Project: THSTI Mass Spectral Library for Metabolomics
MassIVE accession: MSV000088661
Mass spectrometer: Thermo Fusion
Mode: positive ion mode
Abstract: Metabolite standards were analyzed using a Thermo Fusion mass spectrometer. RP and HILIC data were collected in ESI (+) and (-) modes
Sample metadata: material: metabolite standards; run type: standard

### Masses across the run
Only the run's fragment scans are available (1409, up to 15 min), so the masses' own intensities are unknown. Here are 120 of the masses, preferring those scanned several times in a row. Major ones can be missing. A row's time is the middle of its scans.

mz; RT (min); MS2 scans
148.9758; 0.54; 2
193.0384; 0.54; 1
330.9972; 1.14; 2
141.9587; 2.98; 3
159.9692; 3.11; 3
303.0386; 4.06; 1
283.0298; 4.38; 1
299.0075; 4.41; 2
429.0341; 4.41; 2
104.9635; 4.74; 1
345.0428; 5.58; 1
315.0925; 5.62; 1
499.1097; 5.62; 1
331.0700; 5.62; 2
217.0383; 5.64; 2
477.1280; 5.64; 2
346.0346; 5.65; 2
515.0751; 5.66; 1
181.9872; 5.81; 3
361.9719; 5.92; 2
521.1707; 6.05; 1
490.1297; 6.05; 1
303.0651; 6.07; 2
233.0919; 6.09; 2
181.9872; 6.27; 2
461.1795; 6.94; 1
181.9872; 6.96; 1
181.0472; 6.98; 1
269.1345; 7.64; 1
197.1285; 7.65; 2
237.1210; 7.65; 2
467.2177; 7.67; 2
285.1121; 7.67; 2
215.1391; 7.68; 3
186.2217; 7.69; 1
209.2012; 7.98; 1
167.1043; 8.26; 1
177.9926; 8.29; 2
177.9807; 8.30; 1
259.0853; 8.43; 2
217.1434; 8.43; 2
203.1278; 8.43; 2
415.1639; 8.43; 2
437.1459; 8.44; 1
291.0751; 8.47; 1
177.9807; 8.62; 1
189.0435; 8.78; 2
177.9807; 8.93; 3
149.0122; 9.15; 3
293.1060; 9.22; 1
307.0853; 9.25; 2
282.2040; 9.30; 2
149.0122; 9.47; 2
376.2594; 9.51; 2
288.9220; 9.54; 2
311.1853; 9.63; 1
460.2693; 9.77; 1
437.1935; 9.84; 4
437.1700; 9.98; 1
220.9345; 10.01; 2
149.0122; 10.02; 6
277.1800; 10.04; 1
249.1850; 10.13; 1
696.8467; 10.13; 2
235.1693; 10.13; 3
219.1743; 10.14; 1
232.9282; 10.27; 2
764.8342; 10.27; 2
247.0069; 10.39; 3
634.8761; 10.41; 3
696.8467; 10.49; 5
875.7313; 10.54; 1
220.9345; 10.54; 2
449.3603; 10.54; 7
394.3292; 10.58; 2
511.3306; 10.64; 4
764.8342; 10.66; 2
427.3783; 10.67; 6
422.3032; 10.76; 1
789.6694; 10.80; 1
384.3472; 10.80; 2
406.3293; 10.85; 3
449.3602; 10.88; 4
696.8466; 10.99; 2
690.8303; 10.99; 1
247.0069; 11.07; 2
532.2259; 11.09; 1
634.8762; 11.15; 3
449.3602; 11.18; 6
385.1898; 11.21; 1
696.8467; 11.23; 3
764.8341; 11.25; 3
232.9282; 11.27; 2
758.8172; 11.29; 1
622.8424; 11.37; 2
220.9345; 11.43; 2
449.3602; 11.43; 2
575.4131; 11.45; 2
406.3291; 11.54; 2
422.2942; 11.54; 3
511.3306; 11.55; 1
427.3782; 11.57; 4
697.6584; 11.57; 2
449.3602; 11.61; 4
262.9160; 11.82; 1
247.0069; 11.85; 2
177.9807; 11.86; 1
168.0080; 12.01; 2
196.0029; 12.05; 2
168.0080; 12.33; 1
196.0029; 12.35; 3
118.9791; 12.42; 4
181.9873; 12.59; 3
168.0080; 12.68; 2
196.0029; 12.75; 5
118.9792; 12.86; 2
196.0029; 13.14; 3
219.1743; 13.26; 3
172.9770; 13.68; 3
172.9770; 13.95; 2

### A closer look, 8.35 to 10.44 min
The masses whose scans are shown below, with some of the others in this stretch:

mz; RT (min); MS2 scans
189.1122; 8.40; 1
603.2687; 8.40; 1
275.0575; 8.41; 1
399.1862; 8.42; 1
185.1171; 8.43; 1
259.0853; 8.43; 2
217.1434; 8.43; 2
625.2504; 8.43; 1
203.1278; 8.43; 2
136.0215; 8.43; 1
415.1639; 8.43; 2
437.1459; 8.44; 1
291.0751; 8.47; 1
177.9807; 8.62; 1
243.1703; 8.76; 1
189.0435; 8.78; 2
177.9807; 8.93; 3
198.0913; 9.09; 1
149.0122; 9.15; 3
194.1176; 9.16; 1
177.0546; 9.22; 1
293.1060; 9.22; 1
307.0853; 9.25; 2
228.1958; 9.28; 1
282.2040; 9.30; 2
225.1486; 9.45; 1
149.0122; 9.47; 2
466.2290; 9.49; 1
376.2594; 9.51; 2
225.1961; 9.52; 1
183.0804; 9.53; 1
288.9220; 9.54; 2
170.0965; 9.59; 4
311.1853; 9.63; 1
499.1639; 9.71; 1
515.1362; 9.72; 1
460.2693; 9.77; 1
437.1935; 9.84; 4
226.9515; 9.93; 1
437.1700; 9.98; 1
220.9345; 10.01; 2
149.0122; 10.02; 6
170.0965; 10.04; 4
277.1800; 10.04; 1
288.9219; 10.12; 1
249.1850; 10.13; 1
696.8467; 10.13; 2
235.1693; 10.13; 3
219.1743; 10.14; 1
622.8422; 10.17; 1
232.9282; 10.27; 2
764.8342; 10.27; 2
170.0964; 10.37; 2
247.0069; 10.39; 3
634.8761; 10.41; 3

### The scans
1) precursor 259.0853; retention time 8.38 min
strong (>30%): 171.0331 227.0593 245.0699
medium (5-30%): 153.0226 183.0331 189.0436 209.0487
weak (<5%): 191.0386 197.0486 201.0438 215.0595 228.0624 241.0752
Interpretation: Likely metal adduct ion. Confidence 0.89.

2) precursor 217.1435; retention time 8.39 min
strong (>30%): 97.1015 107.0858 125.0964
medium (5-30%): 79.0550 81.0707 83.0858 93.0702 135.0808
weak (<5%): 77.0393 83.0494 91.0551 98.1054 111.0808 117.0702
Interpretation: A weak lead: MG 8:0;O, C11H22O5, [M+H-H2O]+. Confidence 0.68.
Peaks:
79.0550 = C6H7+
81.0707 = C6H9+
83.0494 = C5H7O+
83.0858 = C6H11+
91.0551 = C7H7+
93.0702 = C7H9+
97.1015 = C7H13+
107.0858 = C8H11+
111.0808 = C7H11O+
125.0964 = C8H13O+ (loss of C3H8O3)
135.0808 = C9H11O+

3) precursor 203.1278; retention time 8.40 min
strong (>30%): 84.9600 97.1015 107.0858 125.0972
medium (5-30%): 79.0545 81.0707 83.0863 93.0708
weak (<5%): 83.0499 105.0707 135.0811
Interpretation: The ion is C10H19O4+. Possibly formed in the source. Confidence 1.00.
Peaks:
79.0545 = C6H7+
81.0707 = C6H9+
83.0863 = C6H11+
93.0708 = C7H9+
97.1015 = C7H13+
107.0858 = C8H11+

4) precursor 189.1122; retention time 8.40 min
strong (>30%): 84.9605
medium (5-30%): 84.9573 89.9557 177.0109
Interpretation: Tentative composition C9H17O4+. Some main peaks are unassigned, so the spectrum may be mixed.

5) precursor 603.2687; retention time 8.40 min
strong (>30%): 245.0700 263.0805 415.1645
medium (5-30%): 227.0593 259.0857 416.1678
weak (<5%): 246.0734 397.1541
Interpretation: Candidate ion formulas, none certain: C25H49O12P2+, score 0.09.

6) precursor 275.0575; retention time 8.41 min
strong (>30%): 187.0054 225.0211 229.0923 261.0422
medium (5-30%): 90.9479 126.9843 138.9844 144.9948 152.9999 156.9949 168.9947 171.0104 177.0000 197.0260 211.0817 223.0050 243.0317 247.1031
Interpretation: Probably not a sample metabolite as such: iron adduct ion, FeC10H19O5+. Confidence 0.88.

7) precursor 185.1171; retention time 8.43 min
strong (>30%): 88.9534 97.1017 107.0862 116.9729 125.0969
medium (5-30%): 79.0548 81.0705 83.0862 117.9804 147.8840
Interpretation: Ion C10H17O3+, likely [M+H]+ of C10H16O3; structure open. Some main peaks are unassigned, so the spectrum may be mixed.

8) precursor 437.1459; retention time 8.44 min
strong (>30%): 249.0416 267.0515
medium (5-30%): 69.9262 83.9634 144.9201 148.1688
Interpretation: Candidate ion formulas, none certain: C22H21N4O6+, score 0.17.

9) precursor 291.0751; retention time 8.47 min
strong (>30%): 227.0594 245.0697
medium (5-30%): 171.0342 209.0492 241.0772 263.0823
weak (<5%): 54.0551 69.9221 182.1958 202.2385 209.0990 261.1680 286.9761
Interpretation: Mass differences fit CH2O2 to 245.0697, CH2O2 + H2O to 227.0594. Candidate ion formulas, none certain: C8H21O7P2+, score 0.11.

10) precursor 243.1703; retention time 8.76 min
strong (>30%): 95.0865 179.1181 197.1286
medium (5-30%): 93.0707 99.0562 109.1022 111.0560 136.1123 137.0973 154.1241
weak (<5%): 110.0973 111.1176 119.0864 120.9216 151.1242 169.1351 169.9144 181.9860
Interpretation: Ion C12H23N2O3+, likely [M+H]+ of C12H22N2O3; structure open. Confidence 0.98. Class: Fatty Acyls.
Ranked candidates for C12H22N2O3 [M+H]+:
ethyl 6-(5-methyl-2-oxoimidazolidin-4-yl)hexanoate, CCOC(=O)CCCCCC1NC(=O)NC1C (in silico), p=0.16
none of these, p=0.84
Peaks:
93.0707 = C7H9+
95.0865 = C7H11+
99.0562 = C4H7N2O+
109.1022 = C8H13+
111.0560 = C5H7N2O+
111.1176 = C8H15+
136.1123 = C9H14N+
179.1181 = C10H15N2O+
197.1286 = C10H17N2O2+ (loss of C2H6O)

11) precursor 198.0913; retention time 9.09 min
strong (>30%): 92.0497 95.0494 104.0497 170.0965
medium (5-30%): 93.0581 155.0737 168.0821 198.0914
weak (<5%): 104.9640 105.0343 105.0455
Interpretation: The ion is C13H12NO+. Confidence 1.00.
Peaks:
92.0497 = C6H6N+
95.0494 = C6H7O+
104.0497 = C7H6N+ (loss of C6H6O)
170.0965 = C12H12N+ (loss of CO)
198.0914 = precursor

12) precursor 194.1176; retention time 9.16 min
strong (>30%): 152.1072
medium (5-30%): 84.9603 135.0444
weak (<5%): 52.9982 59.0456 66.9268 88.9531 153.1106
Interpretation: The ion is C11H16NO2+. Confidence 0.99.
Peaks:
135.0444 = C8H7O2+ (loss of C3H9N)
152.1072 = C9H14NO+ (loss of C2H2O)

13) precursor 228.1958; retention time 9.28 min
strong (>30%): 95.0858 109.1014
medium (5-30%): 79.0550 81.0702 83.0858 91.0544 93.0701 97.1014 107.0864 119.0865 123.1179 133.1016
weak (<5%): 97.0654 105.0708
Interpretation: The ion is C13H26NO2+. Confidence 1.00.
Peaks:
79.0550 = C6H7+
81.0702 = C6H9+
83.0858 = C6H11+
91.0544 = C7H7+
93.0701 = C7H9+
95.0858 = C7H11+
97.1014 = C7H13+
105.0708 = C8H9+
107.0864 = C8H11+
109.1014 = C8H13+
119.0865 = C9H11+
133.1016 = C10H13+

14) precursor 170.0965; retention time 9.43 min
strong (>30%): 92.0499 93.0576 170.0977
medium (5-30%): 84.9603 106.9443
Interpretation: The ion is C12H12N+. Confidence 1.00. Class: Benzene and substituted derivatives.
Peaks:
92.0499 = C6H6N+ (loss of C6H6)
93.0576 = C6H7N+•
170.0977 = precursor

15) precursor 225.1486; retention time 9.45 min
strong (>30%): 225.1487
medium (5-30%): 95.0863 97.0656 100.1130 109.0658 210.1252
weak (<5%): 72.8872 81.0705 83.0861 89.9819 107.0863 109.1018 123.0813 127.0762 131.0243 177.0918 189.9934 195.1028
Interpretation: Ion C13H21O3+, likely [M+H]+ of C13H20O3; structure open. Confidence 0.95. Class: Pyrans.
Peaks:
81.0705 = C6H9+
83.0861 = C6H11+
95.0863 = C7H11+
97.0656 = C6H9O+
107.0863 = C8H11+
109.0658 = C7H9O+
109.1018 = C8H13+
123.0813 = C8H11O+
127.0762 = C7H11O2+ (loss of C6H10O)
177.0918 = C11H13O2+
210.1252 = C12H18O3+•
225.1487 = precursor

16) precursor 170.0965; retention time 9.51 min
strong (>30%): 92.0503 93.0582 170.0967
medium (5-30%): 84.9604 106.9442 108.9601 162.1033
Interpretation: The ion is C12H12N+. Confidence 0.98. Class: Benzene and substituted derivatives. A better scan would help confirm this.
Peaks:
92.0503 = C6H6N+ (loss of C6H6)
93.0582 = C6H7N+•
170.0967 = precursor

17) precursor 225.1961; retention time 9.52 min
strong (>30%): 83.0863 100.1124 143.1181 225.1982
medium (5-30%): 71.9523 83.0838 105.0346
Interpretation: Best structure, with high confidence: Dicyclohexylurea, O=C(NC1CCCCC1)NC1CCCCC1 (C13H24N2O, [M+H]+). Confidence 0.95. Class: Organic carbonic acids and derivatives.
Ranked candidates for C13H24N2O [M+H]+:
Dicyclohexylurea, O=C(NC1CCCCC1)NC1CCCCC1, p=0.95
none of these, p=0.05
Peaks:
83.0863 = C6H11+
100.1124 = C6H14N+
143.1181 = C7H15N2O+ (loss of C6H10)
225.1982 = precursor

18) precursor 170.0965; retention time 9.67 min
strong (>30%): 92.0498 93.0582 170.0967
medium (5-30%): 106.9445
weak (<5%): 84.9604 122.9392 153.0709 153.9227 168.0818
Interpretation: The ion is C12H12N+. Confidence 1.00. Class: Benzene and substituted derivatives.
Peaks:
92.0498 = C6H6N+ (loss of C6H6)
93.0582 = C6H7N+•
170.0967 = precursor

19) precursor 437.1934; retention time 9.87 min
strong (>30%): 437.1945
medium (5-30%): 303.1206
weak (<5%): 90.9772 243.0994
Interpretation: The ion is C24H30NaO6+. Confidence 0.95.
Ranked candidates for C24H30O6 [M+Na]+:
Dimethyldibenzylidene sorbitol, Cc1ccc(C2OC3COC(c4ccc(C)c(C)c4)OC3C(C(O)CO)O2)cc1C, p=0.11
CCc1ccc(C2OC3COC(c4ccc(CC)cc4)OC3C(C(O)CO)O2)cc1, p=0.06
Eplerenone, COC(=O)C1CC2=CC(=O)CCC2(C)C23OC2CC2(C)C(CCC24CCC(=O)O4)C13, p=0.03
Cc1ccc(C2OC3COC(c4ccc(C)cc4C)OC3C(C(O)CO)O2)c(C)c1, p=0.03
none of these, p=0.77
Peaks:
243.0994 = C13H16NaO3+
303.1206 = C15H20NaO5+
437.1945 = precursor

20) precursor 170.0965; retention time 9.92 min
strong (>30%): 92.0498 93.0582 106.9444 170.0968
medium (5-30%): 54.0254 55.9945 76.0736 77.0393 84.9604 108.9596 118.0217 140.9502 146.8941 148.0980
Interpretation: The ion is C12H12N+. Confidence 0.98. Class: Benzene and substituted derivatives. A better scan would help confirm this.
Peaks:
77.0393 = C6H5+ (loss of C6H7N)
92.0498 = C6H6N+ (loss of C6H6)
93.0582 = C6H7N+•
170.0968 = precursor

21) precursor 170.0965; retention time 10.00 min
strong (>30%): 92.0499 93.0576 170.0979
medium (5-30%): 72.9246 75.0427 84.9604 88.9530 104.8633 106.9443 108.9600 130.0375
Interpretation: The ion is C12H12N+. Confidence 1.00. Class: Benzene and substituted derivatives.
Peaks:
92.0499 = C6H6N+ (loss of C6H6)
93.0576 = C6H7N+•
170.0979 = precursor

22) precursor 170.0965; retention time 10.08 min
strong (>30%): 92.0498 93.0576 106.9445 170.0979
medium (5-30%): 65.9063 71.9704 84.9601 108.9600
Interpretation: The ion is C12H12N+. Confidence 1.00. Class: Benzene and substituted derivatives.
Peaks:
92.0498 = C6H6N+ (loss of C6H6)
93.0576 = C6H7N+•
170.0979 = precursor

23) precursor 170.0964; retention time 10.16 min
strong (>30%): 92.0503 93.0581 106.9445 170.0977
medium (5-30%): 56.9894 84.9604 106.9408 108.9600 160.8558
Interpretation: The ion is C12H12N+. Confidence 1.00. Class: Benzene and substituted derivatives.
Peaks:
92.0503 = C6H6N+ (loss of C6H6)
93.0581 = C6H7N+•
170.0977 = precursor

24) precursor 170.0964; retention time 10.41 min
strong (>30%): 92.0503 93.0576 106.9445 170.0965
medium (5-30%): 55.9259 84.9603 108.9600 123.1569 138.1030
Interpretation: The ion is C12H12N+. Confidence 1.00. Class: Benzene and substituted derivatives.
Peaks:
92.0503 = C6H6N+ (loss of C6H6)
93.0576 = C6H7N+•
170.0965 = precursor

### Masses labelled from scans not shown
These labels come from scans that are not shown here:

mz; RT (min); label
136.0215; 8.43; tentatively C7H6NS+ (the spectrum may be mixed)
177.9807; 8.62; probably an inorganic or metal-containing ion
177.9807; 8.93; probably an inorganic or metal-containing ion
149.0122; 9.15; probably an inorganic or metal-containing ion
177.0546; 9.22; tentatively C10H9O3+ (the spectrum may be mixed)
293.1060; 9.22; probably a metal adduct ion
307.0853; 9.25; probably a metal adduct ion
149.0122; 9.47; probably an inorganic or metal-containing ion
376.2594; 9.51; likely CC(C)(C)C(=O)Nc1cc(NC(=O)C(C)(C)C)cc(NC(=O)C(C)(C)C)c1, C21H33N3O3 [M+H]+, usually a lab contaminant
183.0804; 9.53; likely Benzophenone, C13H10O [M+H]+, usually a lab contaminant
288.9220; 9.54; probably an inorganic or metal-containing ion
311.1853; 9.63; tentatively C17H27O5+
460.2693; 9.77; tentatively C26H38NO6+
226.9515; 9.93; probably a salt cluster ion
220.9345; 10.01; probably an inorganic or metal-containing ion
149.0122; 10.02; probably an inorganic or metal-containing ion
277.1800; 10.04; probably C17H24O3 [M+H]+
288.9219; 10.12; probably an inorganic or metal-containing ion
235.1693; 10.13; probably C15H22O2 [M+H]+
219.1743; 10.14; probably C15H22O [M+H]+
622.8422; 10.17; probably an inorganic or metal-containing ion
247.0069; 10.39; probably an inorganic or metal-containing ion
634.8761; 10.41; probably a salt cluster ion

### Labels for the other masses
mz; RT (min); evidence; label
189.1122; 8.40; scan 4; tentatively C9H17O4+ (the spectrum may be mixed)
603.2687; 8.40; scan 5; unknown
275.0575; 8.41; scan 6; probably an iron adduct ion
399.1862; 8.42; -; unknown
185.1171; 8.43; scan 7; probably C10H16O3 [M+H]+ (the spectrum may be mixed)
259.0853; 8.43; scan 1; probably a metal adduct ion
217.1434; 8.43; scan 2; tentatively MG 8:0;O, C11H22O5 [M+H-H2O]+
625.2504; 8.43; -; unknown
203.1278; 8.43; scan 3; C10H19O4+
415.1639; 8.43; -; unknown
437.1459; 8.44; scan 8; unknown
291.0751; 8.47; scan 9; unknown
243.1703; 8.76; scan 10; probably C12H22N2O3 [M+H]+
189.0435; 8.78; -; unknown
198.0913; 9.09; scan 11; C13H12NO+
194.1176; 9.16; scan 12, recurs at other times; C11H16NO2+ (perhaps background, or a peak's tail)
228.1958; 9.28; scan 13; C13H26NO2+
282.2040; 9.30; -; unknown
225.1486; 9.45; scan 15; probably C13H20O3 [M+H]+
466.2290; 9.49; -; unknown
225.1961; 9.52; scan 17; Dicyclohexylurea, C13H24N2O [M+H]+, usually a lab contaminant
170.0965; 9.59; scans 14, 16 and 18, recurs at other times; C12H12N+ (perhaps background, or a peak's tail)
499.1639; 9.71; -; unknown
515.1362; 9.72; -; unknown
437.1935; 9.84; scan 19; C24H30NaO6+
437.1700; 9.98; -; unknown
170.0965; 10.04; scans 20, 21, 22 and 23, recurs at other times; probably C12H12N+ (perhaps background, or a peak's tail)
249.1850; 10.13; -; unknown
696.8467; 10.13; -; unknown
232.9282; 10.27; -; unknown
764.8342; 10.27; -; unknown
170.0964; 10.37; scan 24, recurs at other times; C12H12N+ (perhaps background, or a peak's tail)